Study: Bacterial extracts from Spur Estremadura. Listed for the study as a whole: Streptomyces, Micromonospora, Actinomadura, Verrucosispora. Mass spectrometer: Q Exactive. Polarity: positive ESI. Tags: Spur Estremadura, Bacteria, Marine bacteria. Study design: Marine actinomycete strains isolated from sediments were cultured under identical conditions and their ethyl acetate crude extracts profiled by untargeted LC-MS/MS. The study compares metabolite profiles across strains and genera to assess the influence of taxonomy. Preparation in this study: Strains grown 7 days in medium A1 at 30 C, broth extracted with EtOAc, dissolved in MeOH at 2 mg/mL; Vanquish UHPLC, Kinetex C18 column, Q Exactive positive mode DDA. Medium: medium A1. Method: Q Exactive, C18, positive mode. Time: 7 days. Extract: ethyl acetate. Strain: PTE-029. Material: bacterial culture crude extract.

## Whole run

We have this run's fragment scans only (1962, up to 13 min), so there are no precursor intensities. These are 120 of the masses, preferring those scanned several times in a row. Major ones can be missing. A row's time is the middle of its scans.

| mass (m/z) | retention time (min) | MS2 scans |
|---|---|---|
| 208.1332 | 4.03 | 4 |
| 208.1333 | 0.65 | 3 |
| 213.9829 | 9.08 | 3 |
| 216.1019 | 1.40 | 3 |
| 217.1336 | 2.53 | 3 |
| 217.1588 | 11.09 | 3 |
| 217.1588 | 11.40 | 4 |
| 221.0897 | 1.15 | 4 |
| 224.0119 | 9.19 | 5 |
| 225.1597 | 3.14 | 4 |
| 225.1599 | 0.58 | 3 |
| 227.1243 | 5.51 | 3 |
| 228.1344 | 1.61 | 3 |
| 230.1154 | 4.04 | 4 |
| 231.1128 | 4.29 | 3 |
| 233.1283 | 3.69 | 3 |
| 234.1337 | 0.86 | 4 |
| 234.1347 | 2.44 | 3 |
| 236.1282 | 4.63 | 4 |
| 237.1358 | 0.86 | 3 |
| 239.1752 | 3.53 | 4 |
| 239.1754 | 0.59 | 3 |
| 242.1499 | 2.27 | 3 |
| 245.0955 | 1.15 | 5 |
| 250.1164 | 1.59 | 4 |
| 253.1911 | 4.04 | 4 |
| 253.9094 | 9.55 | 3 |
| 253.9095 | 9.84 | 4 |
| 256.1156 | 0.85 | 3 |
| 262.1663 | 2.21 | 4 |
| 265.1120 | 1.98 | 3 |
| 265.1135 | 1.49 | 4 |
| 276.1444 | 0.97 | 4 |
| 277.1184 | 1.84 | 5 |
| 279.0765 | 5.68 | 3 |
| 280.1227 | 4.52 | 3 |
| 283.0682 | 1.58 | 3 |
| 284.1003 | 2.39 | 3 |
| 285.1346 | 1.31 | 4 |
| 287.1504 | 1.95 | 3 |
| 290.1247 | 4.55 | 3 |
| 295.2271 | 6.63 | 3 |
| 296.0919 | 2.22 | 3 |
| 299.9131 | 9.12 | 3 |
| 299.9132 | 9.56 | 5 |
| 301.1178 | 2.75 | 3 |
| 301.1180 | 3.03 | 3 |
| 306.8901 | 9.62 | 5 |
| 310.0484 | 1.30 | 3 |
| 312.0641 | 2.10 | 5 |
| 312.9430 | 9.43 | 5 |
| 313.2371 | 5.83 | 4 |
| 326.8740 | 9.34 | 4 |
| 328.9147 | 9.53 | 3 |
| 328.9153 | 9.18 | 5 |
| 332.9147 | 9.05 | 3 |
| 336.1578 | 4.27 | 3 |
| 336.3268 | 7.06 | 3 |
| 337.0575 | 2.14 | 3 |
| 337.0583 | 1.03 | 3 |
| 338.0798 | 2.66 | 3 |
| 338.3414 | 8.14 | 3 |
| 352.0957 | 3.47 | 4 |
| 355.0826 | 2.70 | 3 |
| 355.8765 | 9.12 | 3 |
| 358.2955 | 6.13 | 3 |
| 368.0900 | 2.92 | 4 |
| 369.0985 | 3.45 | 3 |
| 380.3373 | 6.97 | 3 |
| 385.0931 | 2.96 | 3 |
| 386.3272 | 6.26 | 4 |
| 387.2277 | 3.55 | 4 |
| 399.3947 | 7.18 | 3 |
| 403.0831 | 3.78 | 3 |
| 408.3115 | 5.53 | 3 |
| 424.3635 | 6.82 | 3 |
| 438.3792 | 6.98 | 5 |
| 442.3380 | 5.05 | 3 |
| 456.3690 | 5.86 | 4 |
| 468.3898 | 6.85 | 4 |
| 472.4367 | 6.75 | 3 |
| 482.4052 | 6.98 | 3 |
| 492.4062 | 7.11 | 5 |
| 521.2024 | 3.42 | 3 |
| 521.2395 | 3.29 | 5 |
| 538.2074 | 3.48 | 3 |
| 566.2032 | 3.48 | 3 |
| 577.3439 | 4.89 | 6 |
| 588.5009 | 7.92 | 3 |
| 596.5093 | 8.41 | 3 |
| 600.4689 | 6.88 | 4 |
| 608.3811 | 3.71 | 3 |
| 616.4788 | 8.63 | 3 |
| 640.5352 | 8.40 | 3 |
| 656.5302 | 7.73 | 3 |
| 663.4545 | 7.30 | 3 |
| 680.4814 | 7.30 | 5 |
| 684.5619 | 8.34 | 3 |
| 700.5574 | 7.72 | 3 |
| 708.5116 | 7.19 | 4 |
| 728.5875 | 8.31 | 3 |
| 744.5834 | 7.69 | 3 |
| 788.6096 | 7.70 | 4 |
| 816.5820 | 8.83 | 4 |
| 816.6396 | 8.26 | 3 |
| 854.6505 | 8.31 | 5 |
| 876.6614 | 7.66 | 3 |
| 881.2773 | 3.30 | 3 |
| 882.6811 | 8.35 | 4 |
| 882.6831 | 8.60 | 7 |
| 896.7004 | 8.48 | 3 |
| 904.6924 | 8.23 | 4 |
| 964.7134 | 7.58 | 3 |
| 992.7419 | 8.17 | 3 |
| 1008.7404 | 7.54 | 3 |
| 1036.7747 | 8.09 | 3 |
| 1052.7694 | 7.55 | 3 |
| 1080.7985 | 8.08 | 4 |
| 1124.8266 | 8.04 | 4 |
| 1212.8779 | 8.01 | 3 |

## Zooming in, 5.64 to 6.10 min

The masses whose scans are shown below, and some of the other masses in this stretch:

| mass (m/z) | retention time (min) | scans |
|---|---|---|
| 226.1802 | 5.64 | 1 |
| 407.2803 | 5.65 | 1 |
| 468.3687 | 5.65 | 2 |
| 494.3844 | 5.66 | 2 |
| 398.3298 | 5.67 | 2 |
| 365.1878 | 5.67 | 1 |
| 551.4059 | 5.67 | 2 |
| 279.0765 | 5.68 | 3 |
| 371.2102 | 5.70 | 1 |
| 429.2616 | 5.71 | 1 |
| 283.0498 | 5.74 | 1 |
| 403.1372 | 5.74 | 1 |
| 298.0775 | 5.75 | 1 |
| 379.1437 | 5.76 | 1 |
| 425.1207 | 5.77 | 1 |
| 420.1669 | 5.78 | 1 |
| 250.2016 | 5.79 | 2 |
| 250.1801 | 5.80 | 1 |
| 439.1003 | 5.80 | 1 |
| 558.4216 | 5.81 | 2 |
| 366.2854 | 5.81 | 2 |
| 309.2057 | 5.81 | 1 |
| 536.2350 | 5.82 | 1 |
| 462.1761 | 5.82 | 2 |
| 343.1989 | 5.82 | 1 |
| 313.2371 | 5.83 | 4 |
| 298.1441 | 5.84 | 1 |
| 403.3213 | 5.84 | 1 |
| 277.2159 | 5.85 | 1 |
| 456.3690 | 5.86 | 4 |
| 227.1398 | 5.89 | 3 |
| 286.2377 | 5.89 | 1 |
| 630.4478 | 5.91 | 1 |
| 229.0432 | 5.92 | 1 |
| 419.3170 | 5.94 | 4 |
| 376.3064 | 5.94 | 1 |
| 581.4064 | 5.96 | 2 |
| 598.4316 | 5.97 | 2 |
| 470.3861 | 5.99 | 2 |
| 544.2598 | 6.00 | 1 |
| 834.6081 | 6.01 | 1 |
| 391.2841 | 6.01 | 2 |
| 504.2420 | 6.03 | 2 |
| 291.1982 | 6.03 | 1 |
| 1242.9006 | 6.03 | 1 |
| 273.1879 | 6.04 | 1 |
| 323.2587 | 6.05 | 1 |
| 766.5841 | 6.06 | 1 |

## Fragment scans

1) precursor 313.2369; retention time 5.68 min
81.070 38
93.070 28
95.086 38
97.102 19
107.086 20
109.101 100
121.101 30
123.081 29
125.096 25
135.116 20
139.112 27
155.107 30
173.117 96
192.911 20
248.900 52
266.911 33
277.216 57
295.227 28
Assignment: Ion formula C18H33O4+; adduct and structure open.
Peaks: 295.227 = C18H31O3+ (loss of H2O); 277.216 = C18H29O2+ (loss of 2 H2O); 173.117 = C9H17O3+; 155.107 = C9H15O2+; 139.112 = C9H15O+; 135.116 = C10H15+; 125.096 = C8H13O+; 123.081 = C8H11O+; 121.101 = C9H13+; 109.101 = C8H13+; 107.086 = C8H11+; 97.102 = C7H13+; 95.086 = C7H11+; 93.070 = C7H9+; 81.070 = C6H9+

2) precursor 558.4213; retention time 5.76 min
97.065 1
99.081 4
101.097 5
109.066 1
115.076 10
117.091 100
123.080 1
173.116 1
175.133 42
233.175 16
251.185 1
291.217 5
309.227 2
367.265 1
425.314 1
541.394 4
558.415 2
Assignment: [M+NH4]+ of C27H56O10; best candidate, uncertain: PPG (9), CC(O)COC(C)COC(C)COC(C)COC(C)COC(C)COC(C)COC(C)COC(C)CO. Class: Organooxygen compounds.
Peaks: 558.415 = C27H60NO10+ precursor; 541.394 = C27H57O10+ (loss of NH3); 291.217 = C15H31O5+; 233.175 = C12H25O4+; 175.133 = C9H19O3+; 117.091 = C6H13O2+; 115.076 = C6H11O2+; 101.097 = C6H13O+
Ranked candidates for C27H56O10 [M+NH4]+: PPG (9), CC(O)COC(C)COC(C)COC(C)COC(C)COC(C)COC(C)COC(C)COC(C)CO: 0.67; none of these: 0.33

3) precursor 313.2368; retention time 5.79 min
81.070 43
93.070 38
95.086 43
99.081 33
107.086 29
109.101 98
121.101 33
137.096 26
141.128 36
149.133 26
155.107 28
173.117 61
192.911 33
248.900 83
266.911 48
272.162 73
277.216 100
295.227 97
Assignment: Ion formula C18H33O4+; adduct and structure open.
Peaks: 295.227 = C18H31O3+ (loss of H2O); 277.216 = C18H29O2+ (loss of 2 H2O); 173.117 = C9H17O3+; 155.107 = C9H15O2+; 149.133 = C11H17+; 141.128 = C9H17O+; 137.096 = C9H13O+; 121.101 = C9H13+; 109.101 = C8H13+; 107.086 = C8H11+; 99.081 = C6H11O+; 95.086 = C7H11+; 93.070 = C7H9+; 81.070 = C6H9+

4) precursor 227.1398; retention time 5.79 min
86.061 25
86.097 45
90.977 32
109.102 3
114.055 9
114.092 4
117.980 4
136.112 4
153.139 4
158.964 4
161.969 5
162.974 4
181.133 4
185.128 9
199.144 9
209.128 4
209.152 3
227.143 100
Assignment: Mass differences fit CO to 199.144, C2H2O to 185.128. Small ions: 153.139 C9H17N2+, 136.112 C9H14N+, 114.092 C6H12NO+, 114.055 C5H8NO2+, 109.102 C8H13+, 86.097 C5H12N+, 86.061 C4H8NO+. Often a marker: 86.097 (leucine or isoleucine immonium); isomers are possible.

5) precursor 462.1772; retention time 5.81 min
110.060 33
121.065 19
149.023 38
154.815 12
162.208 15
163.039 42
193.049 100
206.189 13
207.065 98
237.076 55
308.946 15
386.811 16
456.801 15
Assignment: Ion formula probably C23H28NO9+.
Peaks: 237.076 = C12H13O5+; 207.065 = C11H11O4+; 193.049 = C10H9O4+; 163.039 = C9H7O3+; 149.023 = C8H5O3+; 121.065 = C8H9O+

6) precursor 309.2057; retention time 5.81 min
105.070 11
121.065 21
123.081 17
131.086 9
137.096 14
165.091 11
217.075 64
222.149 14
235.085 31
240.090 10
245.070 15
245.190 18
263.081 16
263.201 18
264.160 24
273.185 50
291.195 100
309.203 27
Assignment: Ion formula C18H29O4+; adduct and structure open.
Peaks: 309.203 = C18H29O4+ precursor; 291.195 = C18H27O3+ (loss of H2O); 273.185 = C18H25O2+ (loss of 2 H2O); 263.201 = C17H27O2+ (loss of CH2O2); 245.190 = C17H25O+ (loss of CH2O2 + H2O); 165.091 = C10H13O2+; 137.096 = C9H13O+; 131.086 = C10H11+; 123.081 = C8H11O+; 121.065 = C8H9O+; 105.070 = C8H9+

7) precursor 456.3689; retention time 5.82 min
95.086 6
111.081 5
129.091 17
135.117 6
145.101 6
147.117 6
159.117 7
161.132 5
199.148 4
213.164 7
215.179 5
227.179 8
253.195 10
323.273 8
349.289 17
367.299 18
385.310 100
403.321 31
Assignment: Tentatively CC(O)C(O)CCC(C)C1CCC2C3C(O)CC4CC(O)CCC4(C)C3CC(O)C12C or a related isomer (C26H46O5, [M+NH4]+). Class: Steroids and steroid derivatives.
Peaks: 403.321 = C26H43O3+ (loss of 2 H2O + NH3); 385.310 = C26H41O2+; 367.299 = C26H39O+; 323.273 = C24H35+; 227.179 = C17H23+; 215.179 = C16H23+; 213.164 = C16H21+; 199.148 = C15H19+; 161.132 = C12H17+; 159.117 = C12H15+; 147.117 = C11H15+; 145.101 = C11H13+; 135.117 = C10H15+; 129.091 = C7H13O2+; 111.081 = C7H11O+; 95.086 = C7H11+
Ranked candidates for C26H46O5 [M+NH4]+: CC(O)C(O)CCC(C)C1CCC2C3C(O)CC4CC(O)CCC4(C)C3CC(O)C12C: 0.22; CC(CCC(O)CCO)C1CCC2C3C(O)CC4CC(O)CCC4(C)C3CC(O)C12C: 0.13; none of these: 0.65

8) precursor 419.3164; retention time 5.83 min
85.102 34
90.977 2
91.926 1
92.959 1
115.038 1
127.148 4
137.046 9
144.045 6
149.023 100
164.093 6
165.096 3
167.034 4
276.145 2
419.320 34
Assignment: Likely Diisononyl phthalate, CC(C)CCCCCCOC(=O)c1ccccc1C(=O)OCCCCCCC(C)C or a close isomer (C26H42O4, [M+H]+). Class: Benzene and substituted derivatives.
Peaks: 419.320 = C26H43O4+ precursor; 167.034 = C8H7O4+; 149.023 = C8H5O3+; 85.102 = C6H13+
Ranked candidates for C26H42O4 [M+H]+: Diisononyl phthalate, CC(C)CCCCCCOC(=O)c1ccccc1C(=O)OCCCCCCC(C)C: 0.31; Bis(3,5,5-trimethylhexyl) phthalate, CC(CCOC(=O)c1ccccc1C(=O)OCCC(C)CC(C)(C)C)CC(C)(C)C: 0.04; none of these: 0.65

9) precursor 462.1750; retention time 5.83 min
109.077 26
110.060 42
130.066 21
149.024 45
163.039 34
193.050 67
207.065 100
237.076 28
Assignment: Ion formula probably C23H28NO9+.
Peaks: 237.076 = C12H13O5+; 207.065 = C11H11O4+; 193.050 = C10H9O4+; 163.039 = C9H7O3+; 149.024 = C8H5O3+

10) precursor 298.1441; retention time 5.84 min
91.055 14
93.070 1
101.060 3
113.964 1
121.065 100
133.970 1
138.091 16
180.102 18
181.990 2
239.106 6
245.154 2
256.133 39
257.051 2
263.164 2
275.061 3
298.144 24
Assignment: Ion formula C18H20NO3+; adduct and structure open.
Peaks: 298.144 = C18H20NO3+ precursor; 256.133 = C16H18NO2+ (loss of C2H2O); 239.106 = C16H15O2+ (loss of C2H5NO); 180.102 = C10H14NO2+; 138.091 = C8H12NO+; 121.065 = C8H9O+; 91.055 = C7H7+

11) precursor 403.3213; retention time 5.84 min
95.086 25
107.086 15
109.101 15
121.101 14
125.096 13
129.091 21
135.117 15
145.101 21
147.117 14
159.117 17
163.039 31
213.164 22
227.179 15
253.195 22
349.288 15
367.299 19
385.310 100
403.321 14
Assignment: Comes out with scan 7, and together they fit one molecule, C26H46O5, as [M+NH4]+ there and [M+H-2H2O]+ here. The ion is then C26H43O3+.
Peaks: 403.321 = C26H43O3+ precursor; 385.310 = C26H41O2+ (loss of H2O); 367.299 = C26H39O+ (loss of 2 H2O); 349.288 = C26H37+ (loss of 3 H2O); 227.179 = C17H23+; 213.164 = C16H21+; 159.117 = C12H15+; 147.117 = C11H15+; 145.101 = C11H13+; 135.117 = C10H15+; 129.091 = C7H13O2+; 121.101 = C9H13+; 109.101 = C8H13+; 107.086 = C8H11+; 95.086 = C7H11+

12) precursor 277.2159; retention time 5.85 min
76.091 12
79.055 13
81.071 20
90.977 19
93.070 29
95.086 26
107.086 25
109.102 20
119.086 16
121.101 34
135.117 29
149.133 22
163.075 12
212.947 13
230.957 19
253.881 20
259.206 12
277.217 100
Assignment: Ion formula C18H29O2+; adduct and structure open.
Peaks: 277.217 = C18H29O2+ precursor; 259.206 = C18H27O+ (loss of H2O); 163.075 = C10H11O2+; 149.133 = C11H17+; 135.117 = C10H15+; 121.101 = C9H13+; 119.086 = C9H11+; 109.102 = C8H13+; 107.086 = C8H11+; 95.086 = C7H11+; 93.070 = C7H9+; 81.071 = C6H9+; 79.055 = C6H7+

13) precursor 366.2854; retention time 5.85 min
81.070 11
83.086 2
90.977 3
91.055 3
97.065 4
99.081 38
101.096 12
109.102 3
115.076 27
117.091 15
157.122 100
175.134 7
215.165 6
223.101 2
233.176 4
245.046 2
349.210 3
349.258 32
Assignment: Likely formula C18H36O6 ([M+NH4]+, ion C18H40NO6+).
Peaks: 349.258 = C18H37O6+ (loss of NH3); 233.176 = C12H25O4+; 175.134 = C9H19O3+; 157.122 = C9H17O2+; 117.091 = C6H13O2+; 115.076 = C6H11O2+; 101.096 = C6H13O+; 99.081 = C6H11O+; 97.065 = C6H9O+; 81.070 = C6H9+
Ranked candidates for C18H36O6 [M+NH4]+: C=CCOCC(C)OCC(C)OCC(C)OCC(C)OCC(C)O: 0.17; CC1COC(C)COC(C)COC(C)COC(C)COC(C)CO1: 0.11; 1,5,9,13,17,21-hexaoxacyclotetracosane, C1COCCCOCCCOCCCOCCCOCCCOC1: 0.07; C=CCOC(C)COC(C)COC(C)COC(C)COC(C)CO: 0.04; none of these: 0.61

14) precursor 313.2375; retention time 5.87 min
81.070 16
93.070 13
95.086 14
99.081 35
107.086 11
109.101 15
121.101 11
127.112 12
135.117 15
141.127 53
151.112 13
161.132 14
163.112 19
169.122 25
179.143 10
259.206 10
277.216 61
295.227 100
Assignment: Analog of FA 18:2;O; mass difference +15.9949, +O. (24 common, 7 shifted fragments) That gives C18H32O4 ([M+H]+). Probably an extra oxygen (hydroxylated or oxidized form); the site is not known. The scaffold is a hypothesis.
Peaks: 295.227 = C18H31O3+ (loss of H2O); 277.216 = C18H29O2+ (loss of 2 H2O); 259.206 = C18H27O+ (loss of 3 H2O); 179.143 = C12H19O+; 169.122 = C10H17O2+; 163.112 = C11H15O+; 161.132 = C12H17+; 151.112 = C10H15O+; 135.117 = C10H15+; 127.112 = C8H15O+; 121.101 = C9H13+; 109.101 = C8H13+; 107.086 = C8H11+; 99.081 = C6H11O+; 95.086 = C7H11+; 93.070 = C7H9+; 81.070 = C6H9+

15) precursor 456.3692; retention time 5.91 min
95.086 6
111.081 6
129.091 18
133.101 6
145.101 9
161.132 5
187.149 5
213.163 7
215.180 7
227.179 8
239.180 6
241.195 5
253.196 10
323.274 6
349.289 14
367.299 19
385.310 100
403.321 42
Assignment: Tentatively CC(O)C(O)CCC(C)C1CCC2C3C(O)CC4CC(O)CCC4(C)C3CC(O)C12C or a related isomer (C26H46O5, [M+NH4]+). Class: Steroids and steroid derivatives.
Peaks: 403.321 = C26H43O3+ (loss of 2 H2O + NH3); 385.310 = C26H41O2+; 367.299 = C26H39O+; 323.274 = C24H35+; 241.195 = C18H25+; 239.180 = C18H23+; 227.179 = C17H23+; 215.180 = C16H23+; 213.163 = C16H21+; 187.149 = C14H19+; 161.132 = C12H17+; 145.101 = C11H13+; 133.101 = C10H13+; 129.091 = C7H13O2+; 111.081 = C7H11O+; 95.086 = C7H11+
Ranked candidates for C26H46O5 [M+NH4]+: CC(O)C(O)CCC(C)C1CCC2C3C(O)CC4CC(O)CCC4(C)C3CC(O)C12C: 0.22; CC(CCC(O)CCO)C1CCC2C3C(O)CC4CC(O)CCC4(C)C3CC(O)C12C: 0.13; none of these: 0.65

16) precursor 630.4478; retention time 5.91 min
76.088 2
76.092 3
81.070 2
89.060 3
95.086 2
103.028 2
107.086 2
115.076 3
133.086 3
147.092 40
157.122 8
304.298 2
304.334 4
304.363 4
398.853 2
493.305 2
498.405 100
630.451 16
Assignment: Ranked ion formulas (unconfirmed): C36H60N3O6+ 0.13. Mass differences fit C5H8O4 to 498.405. Small ions: 157.122 C9H17O2+, 147.092 C9H11N2+.

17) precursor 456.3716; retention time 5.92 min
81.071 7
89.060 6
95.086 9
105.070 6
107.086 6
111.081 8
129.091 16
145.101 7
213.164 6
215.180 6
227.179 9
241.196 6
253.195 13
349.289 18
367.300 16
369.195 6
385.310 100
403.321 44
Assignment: Tentatively CC(O)C(O)CCC(C)C1CCC2C3C(O)CC4CC(O)CCC4(C)C3CC(O)C12C or a related isomer (C26H46O5, [M+NH4]+). Class: Steroids and steroid derivatives.
Peaks: 403.321 = C26H43O3+ (loss of 2 H2O + NH3); 385.310 = C26H41O2+; 367.300 = C26H39O+; 241.196 = C18H25+; 227.179 = C17H23+; 215.180 = C16H23+; 213.164 = C16H21+; 145.101 = C11H13+; 129.091 = C7H13O2+; 111.081 = C7H11O+; 107.086 = C8H11+; 105.070 = C8H9+; 95.086 = C7H11+; 81.071 = C6H9+
Ranked candidates for C26H46O5 [M+NH4]+: CC(O)C(O)CCC(C)C1CCC2C3C(O)CC4CC(O)CCC4(C)C3CC(O)C12C: 0.22; CC(CCC(O)CCO)C1CCC2C3C(O)CC4CC(O)CCC4(C)C3CC(O)C12C: 0.13; none of these: 0.65

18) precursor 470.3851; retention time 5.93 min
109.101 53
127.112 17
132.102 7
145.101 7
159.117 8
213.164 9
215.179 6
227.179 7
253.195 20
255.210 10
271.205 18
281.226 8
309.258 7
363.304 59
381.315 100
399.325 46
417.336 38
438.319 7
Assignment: Likely formula C27H48O5 ([M+NH4]+, ion C27H52NO5+). Class: Steroids and steroid derivatives.
Peaks: 417.336 = C27H45O3+ (loss of 2 H2O + NH3); 399.325 = C27H43O2+; 381.315 = C27H41O+; 255.210 = C19H27+; 253.195 = C19H25+; 227.179 = C17H23+; 215.179 = C16H23+; 213.164 = C16H21+; 159.117 = C12H15+; 145.101 = C11H13+; 127.112 = C8H15O+; 109.101 = C8H13+
Ranked candidates for C27H48O5 [M+NH4]+: 5beta-Bufol, CC(CCCC(C)(O)CO)C1CCC2C3C(O)CC4CC(O)CCC4(C)C3CC(O)C12C: 0.14; 5b-Cholestane-3a,7a,12a,24,25-pentol, CC(CCC(O)C(C)(C)O)C1CCC2C3C(O)CC4CC(O)CCC4(C)C3CC(O)C12C: 0.08; 5b-Cholestane-3a,7a,12a,23R,25-pentol, CC(CC(O)CC(C)(C)O)C1CCC2C3C(O)CC4CC(O)CCC4(C)C3CC(O)C12C: 0.05; 5beta-cholestane-3alpha,7alpha,12alpha,24,26-pentol, CC(CO)C(O)CCC(C)C1CCC2C3C(O)CC4CC(O)CCC4(C)C3CC(O)C12C: 0.04; none of these: 0.69

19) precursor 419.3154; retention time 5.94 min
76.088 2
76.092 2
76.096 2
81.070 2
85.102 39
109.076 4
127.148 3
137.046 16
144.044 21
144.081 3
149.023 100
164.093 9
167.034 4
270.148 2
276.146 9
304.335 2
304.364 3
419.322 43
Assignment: Tentatively Diisononyl phthalate, CC(C)CCCCCCOC(=O)c1ccccc1C(=O)OCCCCCCC(C)C or a related isomer (C26H42O4, [M+H]+). Class: Benzene and substituted derivatives. A better scan would help confirm this.
Peaks: 167.034 = C8H7O4+; 149.023 = C8H5O3+; 85.102 = C6H13+

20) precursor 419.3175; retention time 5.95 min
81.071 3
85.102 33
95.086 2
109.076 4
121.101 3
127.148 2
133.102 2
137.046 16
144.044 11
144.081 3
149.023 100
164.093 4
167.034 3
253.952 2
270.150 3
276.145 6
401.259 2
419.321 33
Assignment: Likely formula C26H42O4 ([M+H]+, ion C26H43O4+). Class: Benzene and substituted derivatives.
Peaks: 149.023 = C8H5O3+; 85.102 = C6H13+

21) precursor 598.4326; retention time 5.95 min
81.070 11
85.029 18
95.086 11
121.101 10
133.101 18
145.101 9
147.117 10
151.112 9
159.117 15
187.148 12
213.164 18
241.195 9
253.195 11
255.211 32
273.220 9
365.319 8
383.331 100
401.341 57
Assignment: Likely formula C33H56O8 ([M+NH4]+, ion C33H60NO8+). Class: Steroids and steroid derivatives.
Peaks: 401.341 = C27H45O2+; 273.220 = C19H29O+; 255.211 = C19H27+; 253.195 = C19H25+; 241.195 = C18H25+; 213.164 = C16H21+; 187.148 = C14H19+; 159.117 = C12H15+; 151.112 = C10H15O+; 147.117 = C11H15+; 145.101 = C11H13+; 133.101 = C10H13+; 121.101 = C9H13+; 95.086 = C7H11+; 85.029 = C4H5O2+; 81.070 = C6H9+

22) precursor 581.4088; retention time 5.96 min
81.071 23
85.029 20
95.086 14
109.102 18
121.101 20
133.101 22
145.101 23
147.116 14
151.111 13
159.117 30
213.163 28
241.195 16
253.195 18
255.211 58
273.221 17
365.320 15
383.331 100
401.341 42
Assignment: Elutes with scan 21, and the two masses fit one molecule, C33H56O8, as [M+NH4]+ there and [M+H]+ here. So this ion is probably C33H57O8+.
Peaks: 401.341 = C27H45O2+; 383.331 = C27H43O+; 273.221 = C19H29O+; 255.211 = C19H27+; 253.195 = C19H25+; 241.195 = C18H25+; 213.163 = C16H21+; 159.117 = C12H15+; 151.111 = C10H15O+; 147.116 = C11H15+; 145.101 = C11H13+; 133.101 = C10H13+; 121.101 = C9H13+; 109.102 = C8H13+; 95.086 = C7H11+; 85.029 = C4H5O2+; 81.071 = C6H9+

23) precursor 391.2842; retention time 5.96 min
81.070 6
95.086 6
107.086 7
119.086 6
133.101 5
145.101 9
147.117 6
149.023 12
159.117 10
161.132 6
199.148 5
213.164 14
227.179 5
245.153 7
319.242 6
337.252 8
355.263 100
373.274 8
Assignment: Neutral formula C24H40O5 ([M+H-H2O]+); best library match cholic acid, SMILES CC(CCC(=O)O)C1CCC2C3C(O)CC4CC(O)CCC4(C)C3CC(O)C12C. Ambiguous: 1,3,12-Trihydroxycholan-24-oic acid (CC(CCC(=O)O)C1CCC2C3CCC4CC(O)CC(O)C4(C)C3CC(O)C12C) fits too. Class: Steroids and steroid derivatives.
Peaks: 373.274 = C24H37O3+ (loss of H2O); 355.263 = C24H35O2+ (loss of 2 H2O); 337.252 = C24H33O+ (loss of 3 H2O); 319.242 = C24H31+; 245.153 = C16H21O2+; 227.179 = C17H23+; 213.164 = C16H21+; 199.148 = C15H19+; 161.132 = C12H17+; 159.117 = C12H15+; 149.023 = C8H5O3+; 147.117 = C11H15+; 145.101 = C11H13+; 133.101 = C10H13+; 119.086 = C9H11+; 107.086 = C8H11+; 95.086 = C7H11+; 81.070 = C6H9+

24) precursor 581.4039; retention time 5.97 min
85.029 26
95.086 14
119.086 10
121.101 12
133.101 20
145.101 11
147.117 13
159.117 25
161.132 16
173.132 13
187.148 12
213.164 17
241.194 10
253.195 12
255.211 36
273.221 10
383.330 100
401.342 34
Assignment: Elutes with scan 21, and the two masses fit one molecule, C33H56O8, as [M+NH4]+ there and [M+H]+ here. So this ion is probably C33H57O8+.
Peaks: 401.342 = C27H45O2+; 383.330 = C27H43O+; 273.221 = C19H29O+; 255.211 = C19H27+; 253.195 = C19H25+; 241.194 = C18H25+; 213.164 = C16H21+; 187.148 = C14H19+; 173.132 = C13H17+; 161.132 = C12H17+; 159.117 = C12H15+; 147.117 = C11H15+; 145.101 = C11H13+; 133.101 = C10H13+; 121.101 = C9H13+; 119.086 = C9H11+; 95.086 = C7H11+; 85.029 = C4H5O2+

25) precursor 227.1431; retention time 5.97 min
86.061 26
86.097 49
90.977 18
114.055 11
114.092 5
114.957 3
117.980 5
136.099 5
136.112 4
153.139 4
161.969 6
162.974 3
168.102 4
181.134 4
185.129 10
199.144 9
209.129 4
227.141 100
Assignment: Small ions: 153.139 C9H17N2+.

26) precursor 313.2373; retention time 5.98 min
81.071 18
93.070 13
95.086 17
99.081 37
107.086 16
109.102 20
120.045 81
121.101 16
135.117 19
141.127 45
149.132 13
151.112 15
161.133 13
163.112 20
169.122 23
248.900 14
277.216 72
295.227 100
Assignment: Ion formula C18H33O4+; adduct and structure open.
Peaks: 295.227 = C18H31O3+ (loss of H2O); 277.216 = C18H29O2+ (loss of 2 H2O); 169.122 = C10H17O2+; 163.112 = C11H15O+; 161.133 = C12H17+; 151.112 = C10H15O+; 149.132 = C11H17+; 141.127 = C9H17O+; 135.117 = C10H15+; 121.101 = C9H13+; 109.102 = C8H13+; 107.086 = C8H11+; 99.081 = C6H11O+; 95.086 = C7H11+; 93.070 = C7H9+; 81.071 = C6H9+

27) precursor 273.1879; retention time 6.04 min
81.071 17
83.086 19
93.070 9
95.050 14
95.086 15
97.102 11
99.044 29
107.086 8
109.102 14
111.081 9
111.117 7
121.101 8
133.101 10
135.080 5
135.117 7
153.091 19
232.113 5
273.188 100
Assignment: Ranked ion formulas (unconfirmed): C15H29O2S+ 0.89. If C15H29O2S+: peaks explained: 153.091 C9H13O2+, 135.117 C10H15+, 135.080 C9H11O+, 133.101 C10H13+, 121.101 C9H13+, 111.117 C8H15+, 111.081 C7H11O+, 109.102 C8H13+, 107.086 C8H11+, 99.044 C5H7O2+, 97.102 C7H13+, 95.086 C7H11+, 95.050 C6H7O+, 93.070 C7H9+, 83.086 C6H11+, 81.071 C6H9+.

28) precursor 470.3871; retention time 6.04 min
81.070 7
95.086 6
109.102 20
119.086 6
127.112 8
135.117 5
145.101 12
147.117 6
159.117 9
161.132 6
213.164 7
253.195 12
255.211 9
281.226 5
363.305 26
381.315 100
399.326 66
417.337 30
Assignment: Likely formula C27H48O5 ([M+NH4]+, ion C27H52NO5+). Class: Steroids and steroid derivatives.
Peaks: 417.337 = C27H45O3+ (loss of 2 H2O + NH3); 399.326 = C27H43O2+; 381.315 = C27H41O+; 255.211 = C19H27+; 253.195 = C19H25+; 213.164 = C16H21+; 161.132 = C12H17+; 159.117 = C12H15+; 147.117 = C11H15+; 145.101 = C11H13+; 135.117 = C10H15+; 127.112 = C8H15O+; 119.086 = C9H11+; 109.102 = C8H13+; 95.086 = C7H11+; 81.070 = C6H9+
Ranked candidates for C27H48O5 [M+NH4]+: 5beta-Bufol, CC(CCCC(C)(O)CO)C1CCC2C3C(O)CC4CC(O)CCC4(C)C3CC(O)C12C: 0.14; 5b-Cholestane-3a,7a,12a,24,25-pentol, CC(CCC(O)C(C)(C)O)C1CCC2C3C(O)CC4CC(O)CCC4(C)C3CC(O)C12C: 0.08; 5b-Cholestane-3a,7a,12a,23R,25-pentol, CC(CC(O)CC(C)(C)O)C1CCC2C3C(O)CC4CC(O)CCC4(C)C3CC(O)C12C: 0.05; 5beta-cholestane-3alpha,7alpha,12alpha,24,26-pentol, CC(CO)C(O)CCC(C)C1CCC2C3C(O)CC4CC(O)CCC4(C)C3CC(O)C12C: 0.04; none of these: 0.69

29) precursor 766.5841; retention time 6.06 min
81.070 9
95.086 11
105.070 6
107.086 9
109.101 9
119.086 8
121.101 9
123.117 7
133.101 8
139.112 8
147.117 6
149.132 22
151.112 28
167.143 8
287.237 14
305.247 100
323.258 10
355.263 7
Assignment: Small ions: 149.132 C11H17+, 147.117 C11H15+, 133.101 C10H13+, 123.117 C9H15+, 121.101 C9H13+, 119.086 C9H11+, 109.101 C8H13+, 107.086 C8H11+, 105.070 C8H9+, 95.086 C7H11+, 81.070 C6H9+.

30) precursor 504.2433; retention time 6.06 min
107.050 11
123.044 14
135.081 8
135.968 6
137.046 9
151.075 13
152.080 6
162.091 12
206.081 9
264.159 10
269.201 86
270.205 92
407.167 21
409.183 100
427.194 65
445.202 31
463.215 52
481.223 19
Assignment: Small ions: 135.081 C9H11O+, 123.044 C7H7O2+, 107.050 C7H7O+.

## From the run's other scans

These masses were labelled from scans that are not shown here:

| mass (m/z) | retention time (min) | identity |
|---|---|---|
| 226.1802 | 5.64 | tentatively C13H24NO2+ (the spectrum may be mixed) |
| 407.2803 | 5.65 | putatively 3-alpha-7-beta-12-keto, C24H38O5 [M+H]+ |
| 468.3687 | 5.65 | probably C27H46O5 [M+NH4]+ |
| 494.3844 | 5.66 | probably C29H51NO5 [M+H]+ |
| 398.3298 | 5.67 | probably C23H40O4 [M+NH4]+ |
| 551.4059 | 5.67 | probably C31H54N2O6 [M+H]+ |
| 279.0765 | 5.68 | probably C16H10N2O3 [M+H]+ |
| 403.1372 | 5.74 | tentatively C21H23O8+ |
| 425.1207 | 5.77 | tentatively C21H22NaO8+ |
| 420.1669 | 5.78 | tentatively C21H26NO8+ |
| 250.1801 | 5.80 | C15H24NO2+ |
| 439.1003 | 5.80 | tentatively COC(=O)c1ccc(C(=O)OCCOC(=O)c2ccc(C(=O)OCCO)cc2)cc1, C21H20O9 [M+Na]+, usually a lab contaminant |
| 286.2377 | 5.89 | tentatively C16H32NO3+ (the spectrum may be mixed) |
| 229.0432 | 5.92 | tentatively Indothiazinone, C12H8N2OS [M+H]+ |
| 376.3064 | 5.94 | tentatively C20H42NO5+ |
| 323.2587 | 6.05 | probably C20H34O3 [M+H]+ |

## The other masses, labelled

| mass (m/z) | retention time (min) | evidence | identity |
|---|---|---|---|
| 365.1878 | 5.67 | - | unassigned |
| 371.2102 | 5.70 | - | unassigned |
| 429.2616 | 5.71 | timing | probably [M+Na]+ of the molecule that gives 407.2803 (putatively 3-alpha-7-beta-12-keto) |
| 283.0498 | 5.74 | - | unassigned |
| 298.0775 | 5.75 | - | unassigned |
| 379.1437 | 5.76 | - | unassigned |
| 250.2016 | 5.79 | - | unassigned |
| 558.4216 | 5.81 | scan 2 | tentatively PPG (9), C27H56O10 [M+NH4]+, usually a lab contaminant |
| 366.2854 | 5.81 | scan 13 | probably C18H36O6 [M+NH4]+ |
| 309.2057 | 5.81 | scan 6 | C18H29O4+ |
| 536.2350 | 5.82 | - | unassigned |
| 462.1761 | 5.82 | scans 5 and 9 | tentatively C23H28NO9+ |
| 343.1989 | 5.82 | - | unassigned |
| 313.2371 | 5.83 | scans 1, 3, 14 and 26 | probably C18H32O4 [M+H]+ |
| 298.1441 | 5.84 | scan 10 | C18H20NO3+ |
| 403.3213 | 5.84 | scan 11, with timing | probably [M+H-2H2O]+ of the molecule that gives 456.3690 (C26H46O5) |
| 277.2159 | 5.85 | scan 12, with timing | probably [M+H-2H2O]+ of the molecule that gives 313.2371 (C18H32O4) |
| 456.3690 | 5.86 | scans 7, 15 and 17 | tentatively CC(O)C(O)CCC(C)C1CCC2C3C(O)CC4CC(O)CCC4(C)C3CC(O)C12C or an isomer, C26H46O5 [M+NH4]+ |
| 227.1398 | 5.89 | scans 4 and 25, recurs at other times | unassigned (perhaps background, or a peak's tail) |
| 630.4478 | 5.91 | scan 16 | unassigned |
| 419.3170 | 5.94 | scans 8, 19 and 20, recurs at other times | likely Diisononyl phthalate or an isomer, C26H42O4 [M+H]+, usually a lab contaminant (perhaps background, or a peak's tail) |
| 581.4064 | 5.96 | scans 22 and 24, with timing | probably [M+H]+ of the molecule that gives 598.4316 (C33H56O8) |
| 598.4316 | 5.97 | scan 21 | probably C33H56O8 [M+NH4]+ |
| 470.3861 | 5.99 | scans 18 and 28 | probably C27H48O5 [M+NH4]+ |
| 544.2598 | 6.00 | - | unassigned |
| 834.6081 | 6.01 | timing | probably [2M+NH4]+ of the molecule that gives 391.2841 (putatively cholic acid or an isomer) |
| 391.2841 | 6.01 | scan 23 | putatively cholic acid or an isomer, C24H40O5 [M+H-H2O]+ |
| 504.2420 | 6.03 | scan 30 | unassigned |
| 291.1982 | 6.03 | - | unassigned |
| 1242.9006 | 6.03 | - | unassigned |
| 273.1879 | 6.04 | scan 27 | unassigned |
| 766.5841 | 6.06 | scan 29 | unassigned |

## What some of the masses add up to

- At 5.65 min, 2 masses probably come from one molecule, putatively 3-alpha-7-beta-12-keto (C24H38O5): 407.2803 [M+H]+ and 429.2616 [M+Na]+.
- At 5.83 min, 2 masses probably come from one molecule, C18H32O4: 313.2371 [M+H]+ and 277.2159 [M+H-2H2O]+.
- At 5.86 min, 2 masses probably come from one molecule, tentatively CC(O)C(O)CCC(C)C1CCC2C3C(O)CC4CC(O)CCC4(C)C3CC(O)C12C or an isomer (C26H46O5): 456.3690 [M+NH4]+ and 403.3213 [M+H-2H2O]+.
- At 5.97 min, 2 masses probably come from one molecule, C33H56O8: 598.4316 [M+NH4]+ and 581.4064 [M+H]+.
- At 6.01 min, 2 masses probably come from one molecule, putatively cholic acid or an isomer (C24H40O5): 391.2841 [M+H-H2O]+ and 834.6081 [2M+NH4]+.